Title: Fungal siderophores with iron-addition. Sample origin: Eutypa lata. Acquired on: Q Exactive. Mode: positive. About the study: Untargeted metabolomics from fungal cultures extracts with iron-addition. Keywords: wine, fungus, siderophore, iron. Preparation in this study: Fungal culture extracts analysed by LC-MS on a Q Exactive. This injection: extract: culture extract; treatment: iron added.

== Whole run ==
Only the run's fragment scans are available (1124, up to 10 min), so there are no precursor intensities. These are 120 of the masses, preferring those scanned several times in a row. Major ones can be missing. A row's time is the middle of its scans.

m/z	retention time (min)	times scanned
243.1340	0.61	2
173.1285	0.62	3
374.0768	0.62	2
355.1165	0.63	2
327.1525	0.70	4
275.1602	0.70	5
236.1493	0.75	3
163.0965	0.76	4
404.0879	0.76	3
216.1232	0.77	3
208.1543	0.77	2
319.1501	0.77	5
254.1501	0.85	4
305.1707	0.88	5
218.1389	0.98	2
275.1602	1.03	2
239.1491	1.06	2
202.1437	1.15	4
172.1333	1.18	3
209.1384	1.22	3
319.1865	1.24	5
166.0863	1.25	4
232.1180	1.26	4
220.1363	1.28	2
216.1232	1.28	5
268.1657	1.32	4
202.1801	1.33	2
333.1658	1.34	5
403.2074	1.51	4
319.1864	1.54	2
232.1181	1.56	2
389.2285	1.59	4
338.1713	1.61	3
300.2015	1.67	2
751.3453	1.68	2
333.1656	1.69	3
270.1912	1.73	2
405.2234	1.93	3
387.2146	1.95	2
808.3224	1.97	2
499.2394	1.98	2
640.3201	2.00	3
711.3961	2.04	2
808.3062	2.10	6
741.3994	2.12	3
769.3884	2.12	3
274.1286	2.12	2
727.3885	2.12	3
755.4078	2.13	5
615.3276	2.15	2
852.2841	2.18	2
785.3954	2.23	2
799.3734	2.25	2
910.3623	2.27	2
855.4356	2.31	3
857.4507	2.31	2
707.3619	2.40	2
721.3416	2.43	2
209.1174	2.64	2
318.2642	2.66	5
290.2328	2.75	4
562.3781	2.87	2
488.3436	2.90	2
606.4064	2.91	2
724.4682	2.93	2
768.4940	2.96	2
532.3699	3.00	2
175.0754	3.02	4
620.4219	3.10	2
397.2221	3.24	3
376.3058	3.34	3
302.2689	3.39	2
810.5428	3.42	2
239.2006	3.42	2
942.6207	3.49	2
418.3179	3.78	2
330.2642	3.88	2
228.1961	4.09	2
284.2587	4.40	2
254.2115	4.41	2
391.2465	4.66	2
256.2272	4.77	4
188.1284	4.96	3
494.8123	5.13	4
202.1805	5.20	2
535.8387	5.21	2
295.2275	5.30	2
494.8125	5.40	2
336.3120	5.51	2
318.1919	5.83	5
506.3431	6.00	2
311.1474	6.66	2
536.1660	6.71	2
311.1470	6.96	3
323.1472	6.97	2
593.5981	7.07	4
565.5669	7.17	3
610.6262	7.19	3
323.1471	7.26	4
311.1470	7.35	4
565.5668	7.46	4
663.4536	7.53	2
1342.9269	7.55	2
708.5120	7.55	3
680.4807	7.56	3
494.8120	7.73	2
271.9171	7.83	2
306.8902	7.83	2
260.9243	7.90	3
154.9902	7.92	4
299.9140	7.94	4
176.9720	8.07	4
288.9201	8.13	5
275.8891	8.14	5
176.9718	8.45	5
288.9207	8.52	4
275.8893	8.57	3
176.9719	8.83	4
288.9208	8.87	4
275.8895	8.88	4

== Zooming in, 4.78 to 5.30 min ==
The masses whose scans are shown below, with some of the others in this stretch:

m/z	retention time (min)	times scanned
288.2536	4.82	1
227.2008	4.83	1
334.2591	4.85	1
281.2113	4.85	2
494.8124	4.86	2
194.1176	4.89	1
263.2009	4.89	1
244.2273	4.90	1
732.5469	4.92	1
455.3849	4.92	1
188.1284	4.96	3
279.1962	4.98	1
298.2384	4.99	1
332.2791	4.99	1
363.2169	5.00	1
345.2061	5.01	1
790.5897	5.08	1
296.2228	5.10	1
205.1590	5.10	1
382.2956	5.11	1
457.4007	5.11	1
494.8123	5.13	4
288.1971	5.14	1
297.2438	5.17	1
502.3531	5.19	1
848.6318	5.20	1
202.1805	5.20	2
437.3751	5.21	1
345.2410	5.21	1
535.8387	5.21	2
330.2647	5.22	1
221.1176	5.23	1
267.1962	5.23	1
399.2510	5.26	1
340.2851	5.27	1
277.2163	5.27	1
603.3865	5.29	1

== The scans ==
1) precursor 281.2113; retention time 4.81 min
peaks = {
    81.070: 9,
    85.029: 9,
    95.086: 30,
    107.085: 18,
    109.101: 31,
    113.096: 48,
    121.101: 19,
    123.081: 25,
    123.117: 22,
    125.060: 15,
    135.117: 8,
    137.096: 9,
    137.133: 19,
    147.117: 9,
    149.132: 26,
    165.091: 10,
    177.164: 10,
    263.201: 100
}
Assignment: Composition C17H29O3+; not identified further. Estimated probability 0.99.
Annotated peaks:
81.070 = C6H9+
85.029 = C4H5O2+ (C13H24O lost)
95.086 = C7H11+ (C10H18O3 lost)
107.085 = C8H11+ (C9H18O3 lost)
109.101 = C8H13+ (C9H16O3 lost)
113.096 = C7H13O+ (C10H16O2 lost)
121.101 = C9H13+ (C8H16O3 lost)
123.081 = C8H11O+ (C9H18O2 lost)
123.117 = C9H15+ (C8H14O3 lost)
125.060 = C7H9O2+ (C10H20O lost)
135.117 = C10H15+ (C7H14O3 lost)
137.096 = C9H13O+ (C8H16O2 lost)
137.133 = C10H17+ (C7H12O3 lost)
147.117 = C11H15+ (C6H14O3 lost)
149.132 = C11H17+ (C6H12O3 lost)
165.091 = C10H13O2+ (C7H16O lost)
177.164 = C13H21+ (C4H8O3 lost)
263.201 = C17H27O2+ (H2O lost)

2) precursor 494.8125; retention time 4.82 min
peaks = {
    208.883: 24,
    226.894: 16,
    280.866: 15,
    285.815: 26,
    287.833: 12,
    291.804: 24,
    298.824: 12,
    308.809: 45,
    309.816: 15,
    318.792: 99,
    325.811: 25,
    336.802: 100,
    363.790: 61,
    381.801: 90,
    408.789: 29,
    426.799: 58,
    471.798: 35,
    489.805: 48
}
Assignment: Likely inorganic or metal-containing ion. Estimated probability 0.80.

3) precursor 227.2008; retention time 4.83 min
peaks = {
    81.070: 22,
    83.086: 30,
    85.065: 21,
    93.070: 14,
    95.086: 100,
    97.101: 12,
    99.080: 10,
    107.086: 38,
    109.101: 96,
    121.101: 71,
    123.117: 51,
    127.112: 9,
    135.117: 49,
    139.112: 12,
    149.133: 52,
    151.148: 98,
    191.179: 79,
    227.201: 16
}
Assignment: Composition C14H27O2+; not identified further. Estimated probability 1.00.
Annotated peaks:
81.070 = C6H9+ (C8H18O2 lost)
83.086 = C6H11+ (C8H16O2 lost)
85.065 = C5H9O+ (C9H18O lost)
93.070 = C7H9+
95.086 = C7H11+ (C7H16O2 lost)
97.101 = C7H13+ (C7H14O2 lost)
99.080 = C6H11O+ (C8H16O lost)
107.086 = C8H11+
109.101 = C8H13+ (C6H14O2 lost)
121.101 = C9H13+
123.117 = C9H15+ (C5H12O2 lost)
127.112 = C8H15O+ (C6H12O lost)
139.112 = C9H15O+ (C5H12O lost)
149.133 = C11H17+
151.148 = C11H19+ (C3H8O2 lost)
191.179 = C14H23+ (2 H2O lost)
227.201 = C14H27O2+ (precursor)

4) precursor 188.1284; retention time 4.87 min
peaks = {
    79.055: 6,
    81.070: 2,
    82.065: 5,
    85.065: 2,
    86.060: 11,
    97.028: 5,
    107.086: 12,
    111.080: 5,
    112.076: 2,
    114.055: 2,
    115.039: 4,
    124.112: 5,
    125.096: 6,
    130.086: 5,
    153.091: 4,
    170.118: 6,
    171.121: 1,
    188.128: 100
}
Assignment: Composition C9H18NO3+; not identified further. Estimated probability 0.99.
Annotated peaks:
79.055 = C6H7+
81.070 = C6H9+ (C3H9NO3 lost)
82.065 = C5H8N+ (C4H10O3 lost)
85.065 = C5H9O+ (C4H9NO2 lost)
86.060 = C4H8NO+ (C5H10O2 lost)
97.028 = C5H5O2+
107.086 = C8H11+
111.080 = C7H11O+ (C2H7NO2 lost)
112.076 = C6H10NO+ (C3H8O2 lost)
114.055 = C5H8NO2+ (C4H10O lost)
115.039 = C5H7O3+ (C4H11N lost)
124.112 = C8H14N+ (CH2O2 + H2O lost)
125.096 = C8H13O+ (CH5NO2 lost)
130.086 = C6H12NO2+ (C3H6O lost)
153.091 = C9H13O2+ (H2O + NH3 lost)
170.118 = C9H16NO2+ (H2O lost)
188.128 = C9H18NO3+ (precursor)

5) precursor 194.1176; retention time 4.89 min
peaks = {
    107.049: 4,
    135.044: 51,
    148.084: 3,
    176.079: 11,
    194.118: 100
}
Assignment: Composition C11H16NO2+; not identified further. Estimated probability 0.97.
Annotated peaks:
107.049 = C7H7O+ (C4H9NO lost)
135.044 = C8H7O2+ (C3H9N lost)
194.118 = C11H16NO2+ (precursor)

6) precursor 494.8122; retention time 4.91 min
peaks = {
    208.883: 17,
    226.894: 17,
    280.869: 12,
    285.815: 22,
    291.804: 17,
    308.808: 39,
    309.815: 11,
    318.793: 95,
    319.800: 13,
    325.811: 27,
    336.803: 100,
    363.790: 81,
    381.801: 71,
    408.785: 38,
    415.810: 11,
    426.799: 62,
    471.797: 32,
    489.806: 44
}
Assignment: Likely inorganic or metal-containing ion. Estimated probability 0.80.

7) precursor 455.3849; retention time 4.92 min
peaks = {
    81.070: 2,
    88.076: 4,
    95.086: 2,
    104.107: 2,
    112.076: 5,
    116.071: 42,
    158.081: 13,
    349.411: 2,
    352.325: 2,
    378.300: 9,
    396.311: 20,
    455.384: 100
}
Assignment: Composition C26H51N2O4+; not identified further. Estimated probability 1.00.
Annotated peaks:
81.070 = C6H9+
88.076 = C4H10NO+
95.086 = C7H11+
104.107 = C5H14NO+
112.076 = C6H10NO+
116.071 = C5H10NO2+
158.081 = C7H12NO3+
378.300 = C23H40NO3+
396.311 = C23H42NO4+ (C3H9N lost)
455.384 = C26H51N2O4+ (precursor)

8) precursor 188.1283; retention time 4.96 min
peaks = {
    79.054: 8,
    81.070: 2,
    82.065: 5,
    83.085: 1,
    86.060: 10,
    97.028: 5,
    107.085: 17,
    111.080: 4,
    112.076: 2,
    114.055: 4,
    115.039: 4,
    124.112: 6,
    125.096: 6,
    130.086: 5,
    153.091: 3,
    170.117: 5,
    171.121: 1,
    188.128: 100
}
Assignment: Composition C9H18NO3+; not identified further. Estimated probability 0.99.
Annotated peaks:
79.054 = C6H7+
81.070 = C6H9+ (C3H9NO3 lost)
82.065 = C5H8N+ (C4H10O3 lost)
83.085 = C6H11+ (C3H7NO3 lost)
86.060 = C4H8NO+ (C5H10O2 lost)
97.028 = C5H5O2+
107.085 = C8H11+
111.080 = C7H11O+ (C2H7NO2 lost)
112.076 = C6H10NO+ (C3H8O2 lost)
114.055 = C5H8NO2+ (C4H10O lost)
115.039 = C5H7O3+ (C4H11N lost)
124.112 = C8H14N+ (CH2O2 + H2O lost)
125.096 = C8H13O+ (CH5NO2 lost)
130.086 = C6H12NO2+ (C3H6O lost)
153.091 = C9H13O2+ (H2O + NH3 lost)
170.117 = C9H16NO2+ (H2O lost)
188.128 = C9H18NO3+ (precursor)

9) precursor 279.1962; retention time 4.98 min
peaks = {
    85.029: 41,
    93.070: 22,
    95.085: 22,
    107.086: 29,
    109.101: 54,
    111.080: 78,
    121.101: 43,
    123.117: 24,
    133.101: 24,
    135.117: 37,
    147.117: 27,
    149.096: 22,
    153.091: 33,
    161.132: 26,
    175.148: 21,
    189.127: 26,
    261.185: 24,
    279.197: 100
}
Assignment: Composition C17H27O3+; not identified further. Estimated probability 1.00.
Annotated peaks:
85.029 = C4H5O2+ (C13H22O lost)
93.070 = C7H9+ (C10H18O3 lost)
95.085 = C7H11+ (C10H16O3 lost)
107.086 = C8H11+ (C9H16O3 lost)
109.101 = C8H13+ (C9H14O3 lost)
111.080 = C7H11O+ (C10H16O2 lost)
121.101 = C9H13+ (C8H14O3 lost)
123.117 = C9H15+ (C8H12O3 lost)
133.101 = C10H13+ (C7H14O3 lost)
135.117 = C10H15+ (C7H12O3 lost)
147.117 = C11H15+ (C6H12O3 lost)
149.096 = C10H13O+ (C7H14O2 lost)
153.091 = C9H13O2+ (C8H14O lost)
161.132 = C12H17+ (C5H10O3 lost)
175.148 = C13H19+ (C4H8O3 lost)
189.127 = C13H17O+ (C4H10O2 lost)
261.185 = C17H25O2+ (H2O lost)
279.197 = C17H27O3+ (precursor)

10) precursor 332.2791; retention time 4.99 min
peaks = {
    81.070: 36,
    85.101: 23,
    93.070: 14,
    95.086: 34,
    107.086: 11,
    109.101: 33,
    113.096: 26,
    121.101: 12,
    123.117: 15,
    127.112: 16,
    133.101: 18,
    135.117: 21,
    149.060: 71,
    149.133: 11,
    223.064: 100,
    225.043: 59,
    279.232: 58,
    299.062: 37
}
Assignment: Likely siloxane background ion. Estimated probability 0.95.

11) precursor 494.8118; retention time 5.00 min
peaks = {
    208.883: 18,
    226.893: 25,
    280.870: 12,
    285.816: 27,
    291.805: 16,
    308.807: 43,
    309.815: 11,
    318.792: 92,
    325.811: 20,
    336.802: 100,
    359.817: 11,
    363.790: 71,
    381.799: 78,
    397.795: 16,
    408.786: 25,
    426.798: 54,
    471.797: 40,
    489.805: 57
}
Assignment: Likely inorganic or metal-containing ion. Estimated probability 0.80.

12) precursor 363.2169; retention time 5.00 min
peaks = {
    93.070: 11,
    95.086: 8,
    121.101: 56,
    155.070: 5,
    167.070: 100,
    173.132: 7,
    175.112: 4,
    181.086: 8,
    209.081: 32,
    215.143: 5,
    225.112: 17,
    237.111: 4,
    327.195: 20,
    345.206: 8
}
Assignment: Composition C21H31O5+; not identified further. Estimated probability 0.99.
Annotated peaks:
93.070 = C7H9+
95.086 = C7H11+
121.101 = C9H13+
155.070 = C8H11O3+
167.070 = C9H11O3+ (C12H20O2 lost)
173.132 = C13H17+ (C8H14O5 lost)
175.112 = C12H15O+ (C9H16O4 lost)
181.086 = C10H13O3+ (C11H18O2 lost)
209.081 = C11H13O4+ (C10H18O lost)
215.143 = C15H19O+ (C6H12O4 lost)
225.112 = C12H17O4+ (C9H14O lost)
237.111 = C13H17O4+ (C8H14O lost)
327.195 = C21H27O3+ (2 H2O lost)
345.206 = C21H29O4+ (H2O lost)

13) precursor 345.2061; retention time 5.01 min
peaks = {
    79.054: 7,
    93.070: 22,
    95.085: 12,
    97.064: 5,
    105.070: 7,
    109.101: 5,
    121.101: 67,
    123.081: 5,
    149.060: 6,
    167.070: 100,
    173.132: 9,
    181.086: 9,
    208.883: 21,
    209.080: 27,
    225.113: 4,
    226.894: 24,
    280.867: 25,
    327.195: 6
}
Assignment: Composition C21H29O4+; not identified further. Estimated probability 0.98.
Annotated peaks:
79.054 = C6H7+
93.070 = C7H9+
95.085 = C7H11+
97.064 = C6H9O+
105.070 = C8H9+
109.101 = C8H13+
121.101 = C9H13+
123.081 = C8H11O+
149.060 = C9H9O2+ (C12H20O2 lost)
167.070 = C9H11O3+ (C12H18O lost)
173.132 = C13H17+ (C8H12O4 lost)
181.086 = C10H13O3+ (C11H16O lost)
209.080 = C11H13O4+ (C10H16 lost)
225.113 = C12H17O4+ (C9H12 lost)
327.195 = C21H27O3+ (H2O lost)

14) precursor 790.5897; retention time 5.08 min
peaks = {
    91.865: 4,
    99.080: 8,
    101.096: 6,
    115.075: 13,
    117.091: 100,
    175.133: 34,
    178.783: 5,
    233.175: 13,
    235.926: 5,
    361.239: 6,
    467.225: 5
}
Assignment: [M+NH4]+ of C39H80O14, probably CC(O)COC(C)COC(C)COC(C)COC(C)COC(C)COC(C)COC(C)COC(C)COC(C)COC(C)COC(C)COC(C)CO. Estimated probability 0.75. Class: Organooxygen compounds.
Candidates for C39H80O14 [M+NH4]+, with the chance of each:
CC(O)COC(C)COC(C)COC(C)COC(C)COC(C)COC(C)COC(C)COC(C)COC(C)COC(C)COC(C)COC(C)CO (0.75)
something else (0.25)
Annotated peaks:
99.080 = C6H11O+
101.096 = C6H13O+
115.075 = C6H11O2+
117.091 = C6H13O2+
175.133 = C9H19O3+
233.175 = C12H25O4+
361.239 = C22H33O4+

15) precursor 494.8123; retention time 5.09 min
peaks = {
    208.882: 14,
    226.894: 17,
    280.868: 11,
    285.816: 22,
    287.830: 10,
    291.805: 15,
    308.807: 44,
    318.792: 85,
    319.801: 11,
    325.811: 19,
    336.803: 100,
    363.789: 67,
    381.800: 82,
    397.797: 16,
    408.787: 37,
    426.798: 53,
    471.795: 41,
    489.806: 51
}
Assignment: Likely inorganic or metal-containing ion. Estimated probability 0.80.

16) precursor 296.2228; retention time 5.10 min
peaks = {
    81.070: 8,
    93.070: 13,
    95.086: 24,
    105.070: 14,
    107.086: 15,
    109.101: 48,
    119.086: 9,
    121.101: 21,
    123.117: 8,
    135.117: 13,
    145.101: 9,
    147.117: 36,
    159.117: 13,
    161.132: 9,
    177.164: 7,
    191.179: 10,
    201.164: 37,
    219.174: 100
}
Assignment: Composition C17H30NO3+; not identified further. Estimated probability 0.99.
Annotated peaks:
81.070 = C6H9+
93.070 = C7H9+
95.086 = C7H11+
105.070 = C8H9+ (C9H21NO3 lost)
107.086 = C8H11+ (C9H19NO3 lost)
109.101 = C8H13+ (C9H17NO3 lost)
119.086 = C9H11+ (C8H19NO3 lost)
121.101 = C9H13+ (C8H17NO3 lost)
123.117 = C9H15+ (C8H15NO3 lost)
135.117 = C10H15+ (C7H15NO3 lost)
145.101 = C11H13+
147.117 = C11H15+ (C6H15NO3 lost)
159.117 = C12H15+
161.132 = C12H17+ (C5H13NO3 lost)
177.164 = C13H21+ (C4H9NO3 lost)
191.179 = C14H23+ (C3H7NO3 lost)
201.164 = C15H21+
219.174 = C15H23O+ (C2H7NO2 lost)

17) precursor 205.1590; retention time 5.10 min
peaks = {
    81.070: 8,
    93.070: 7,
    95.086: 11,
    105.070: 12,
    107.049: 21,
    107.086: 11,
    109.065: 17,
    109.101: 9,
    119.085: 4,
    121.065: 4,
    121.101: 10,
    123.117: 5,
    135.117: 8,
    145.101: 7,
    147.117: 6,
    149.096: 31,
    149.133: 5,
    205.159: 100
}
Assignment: Likely formula C14H20O ([M+H]+, ion C14H21O+). Estimated probability 0.73.
Annotated peaks:
81.070 = C6H9+ (C8H12O lost)
93.070 = C7H9+ (C7H12O lost)
95.086 = C7H11+ (C7H10O lost)
105.070 = C8H9+ (C6H12O lost)
107.049 = C7H7O+ (C7H14 lost)
107.086 = C8H11+ (C6H10O lost)
109.065 = C7H9O+ (C7H12 lost)
109.101 = C8H13+ (C6H8O lost)
119.085 = C9H11+ (C5H10O lost)
121.065 = C8H9O+ (C6H12 lost)
121.101 = C9H13+ (C5H8O lost)
123.117 = C9H15+ (C5H6O lost)
135.117 = C10H15+ (C4H6O lost)
145.101 = C11H13+ (C3H8O lost)
147.117 = C11H15+ (C3H6O lost)
149.096 = C10H13O+ (C4H8 lost)
149.133 = C11H17+ (C3H4O lost)
205.159 = C14H21O+ (precursor)

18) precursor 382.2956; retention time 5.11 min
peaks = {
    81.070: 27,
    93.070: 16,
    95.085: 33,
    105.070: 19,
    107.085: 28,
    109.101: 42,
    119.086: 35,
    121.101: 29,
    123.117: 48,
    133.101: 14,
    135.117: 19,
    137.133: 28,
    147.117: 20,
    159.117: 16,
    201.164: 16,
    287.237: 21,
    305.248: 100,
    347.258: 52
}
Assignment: Likely formula C22H36O4 ([M+NH4]+, ion C22H40NO4+). Estimated probability 0.99.
Annotated peaks:
81.070 = C6H9+
93.070 = C7H9+
95.085 = C7H11+
105.070 = C8H9+
107.085 = C8H11+
109.101 = C8H13+
119.086 = C9H11+
121.101 = C9H13+
123.117 = C9H15+
133.101 = C10H13+
135.117 = C10H15+
137.133 = C10H17+
147.117 = C11H15+
159.117 = C12H15+
201.164 = C15H21+
287.237 = C20H31O+
305.248 = C20H33O2+ (C2H7NO2 lost)
347.258 = C22H35O3+ (H2O + NH3 lost)

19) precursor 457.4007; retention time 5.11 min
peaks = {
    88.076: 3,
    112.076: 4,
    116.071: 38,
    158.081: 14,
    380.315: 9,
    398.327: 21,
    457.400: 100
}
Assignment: Composition C26H53N2O4+; not identified further. Estimated probability 0.99.
Annotated peaks:
88.076 = C4H10NO+
112.076 = C6H10NO+
116.071 = C5H10NO2+
158.081 = C7H12NO3+
380.315 = C23H42NO3+
398.327 = C23H44NO4+ (C3H9N lost)
457.400 = C26H53N2O4+ (precursor)

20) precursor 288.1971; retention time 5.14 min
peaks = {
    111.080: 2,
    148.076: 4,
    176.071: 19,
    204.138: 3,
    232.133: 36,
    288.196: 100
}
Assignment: Composition C18H26NO2+; not identified further. Estimated probability 1.00.
Annotated peaks:
111.080 = C7H11O+ (C11H15NO lost)
148.076 = C9H10NO+ (C9H16O lost)
176.071 = C10H10NO2+ (C8H16 lost)
204.138 = C13H18NO+ (C5H8O lost)
232.133 = C14H18NO2+ (C4H8 lost)
288.196 = C18H26NO2+ (precursor)

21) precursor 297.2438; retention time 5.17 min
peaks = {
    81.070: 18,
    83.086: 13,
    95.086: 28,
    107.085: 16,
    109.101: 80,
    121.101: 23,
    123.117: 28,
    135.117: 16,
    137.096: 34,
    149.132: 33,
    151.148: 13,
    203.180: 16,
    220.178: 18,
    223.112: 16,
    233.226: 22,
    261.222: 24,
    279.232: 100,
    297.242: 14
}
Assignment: Likely formula C18H32O3 ([M+H]+, ion C18H33O3+). Estimated probability 0.74.
Annotated peaks:
81.070 = C6H9+
83.086 = C6H11+
95.086 = C7H11+
107.085 = C8H11+ (C10H22O3 lost)
109.101 = C8H13+ (C10H20O3 lost)
121.101 = C9H13+ (C9H20O3 lost)
123.117 = C9H15+ (C9H18O3 lost)
135.117 = C10H15+ (C8H18O3 lost)
137.096 = C9H13O+ (C9H20O2 lost)
149.132 = C11H17+ (C7H16O3 lost)
151.148 = C11H19+ (C7H14O3 lost)
203.180 = C15H23+
233.226 = C17H29+ (CH2O2 + H2O lost)
261.222 = C18H29O+ (2 H2O lost)
279.232 = C18H31O2+ (H2O lost)
297.242 = C18H33O3+ (precursor)

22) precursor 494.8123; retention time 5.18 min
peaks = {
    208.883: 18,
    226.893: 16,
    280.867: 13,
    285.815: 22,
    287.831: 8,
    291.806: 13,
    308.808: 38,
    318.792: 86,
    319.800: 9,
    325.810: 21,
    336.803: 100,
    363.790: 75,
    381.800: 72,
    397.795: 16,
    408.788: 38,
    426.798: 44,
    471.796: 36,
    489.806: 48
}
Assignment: Likely inorganic or metal-containing ion. Estimated probability 0.80.

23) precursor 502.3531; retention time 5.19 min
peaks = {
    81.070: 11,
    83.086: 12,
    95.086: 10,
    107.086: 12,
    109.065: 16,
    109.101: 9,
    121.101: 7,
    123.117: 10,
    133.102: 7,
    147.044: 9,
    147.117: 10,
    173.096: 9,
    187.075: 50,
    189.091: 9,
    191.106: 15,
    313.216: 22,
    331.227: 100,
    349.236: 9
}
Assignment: Tentative composition C30H48NO5+. Estimated probability 0.80.
Annotated peaks:
81.070 = C6H9+
83.086 = C6H11+
95.086 = C7H11+
107.086 = C8H11+
109.065 = C7H9O+
109.101 = C8H13+
121.101 = C9H13+
123.117 = C9H15+
133.102 = C10H13+
147.044 = C9H7O2+
147.117 = C11H15+
173.096 = C12H13O+
187.075 = C12H11O2+
189.091 = C12H13O2+
191.106 = C12H15O2+
313.216 = C21H29O2+ (C9H19NO3 lost)
331.227 = C21H31O3+ (C9H17NO2 lost)

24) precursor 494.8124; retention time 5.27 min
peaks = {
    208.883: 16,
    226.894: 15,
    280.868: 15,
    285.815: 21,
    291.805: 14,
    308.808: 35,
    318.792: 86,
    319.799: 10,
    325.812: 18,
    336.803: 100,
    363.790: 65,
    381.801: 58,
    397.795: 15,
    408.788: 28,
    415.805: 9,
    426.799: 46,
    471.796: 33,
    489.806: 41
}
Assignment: Likely inorganic or metal-containing ion. Estimated probability 0.80.

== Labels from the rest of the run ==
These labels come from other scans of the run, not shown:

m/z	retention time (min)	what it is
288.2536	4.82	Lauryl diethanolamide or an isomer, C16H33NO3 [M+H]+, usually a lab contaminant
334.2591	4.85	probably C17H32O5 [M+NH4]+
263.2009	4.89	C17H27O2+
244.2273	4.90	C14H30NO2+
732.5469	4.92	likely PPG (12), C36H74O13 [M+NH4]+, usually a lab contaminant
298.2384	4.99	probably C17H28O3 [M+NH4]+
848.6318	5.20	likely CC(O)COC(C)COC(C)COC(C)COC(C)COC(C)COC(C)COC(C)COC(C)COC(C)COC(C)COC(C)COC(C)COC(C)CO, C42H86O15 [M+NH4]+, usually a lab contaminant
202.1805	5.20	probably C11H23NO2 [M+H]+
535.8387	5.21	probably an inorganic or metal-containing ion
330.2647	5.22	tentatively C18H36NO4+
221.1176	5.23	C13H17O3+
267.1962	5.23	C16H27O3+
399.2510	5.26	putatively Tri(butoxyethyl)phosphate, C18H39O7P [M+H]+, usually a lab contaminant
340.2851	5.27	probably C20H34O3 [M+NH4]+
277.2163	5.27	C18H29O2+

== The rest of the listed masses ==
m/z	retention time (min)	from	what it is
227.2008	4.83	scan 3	C14H27O2+
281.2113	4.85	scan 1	C17H29O3+
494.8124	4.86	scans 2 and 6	probably an inorganic or metal-containing ion
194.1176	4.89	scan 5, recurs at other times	C11H16NO2+ (perhaps background, or a peak's tail)
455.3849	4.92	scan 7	C26H51N2O4+
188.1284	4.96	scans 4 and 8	C9H18NO3+
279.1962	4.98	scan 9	C17H27O3+
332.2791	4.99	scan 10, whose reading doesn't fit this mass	no label
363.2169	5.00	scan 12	C21H31O5+
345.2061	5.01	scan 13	C21H29O4+
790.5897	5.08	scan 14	likely CC(O)COC(C)COC(C)COC(C)COC(C)COC(C)COC(C)COC(C)COC(C)COC(C)COC(C)COC(C)COC(C)CO, C39H80O14 [M+NH4]+, usually a lab contaminant
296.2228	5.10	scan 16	C17H30NO3+
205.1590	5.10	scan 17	probably C14H20O [M+H]+
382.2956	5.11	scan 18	probably C22H36O4 [M+NH4]+
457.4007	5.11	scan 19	C26H53N2O4+
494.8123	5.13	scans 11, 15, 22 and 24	probably an inorganic or metal-containing ion
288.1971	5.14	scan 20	C18H26NO2+
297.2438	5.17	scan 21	probably C18H32O3 [M+H]+
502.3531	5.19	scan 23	tentatively C30H48NO5+
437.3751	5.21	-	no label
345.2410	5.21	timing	probably [M+Na]+ of the molecule that gives 340.2851 (C20H34O3)
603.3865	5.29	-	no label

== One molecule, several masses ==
- At 5.27 min, 2 masses probably come from one molecule, C20H34O3: 340.2851 [M+NH4]+ and 345.2410 [M+Na]+.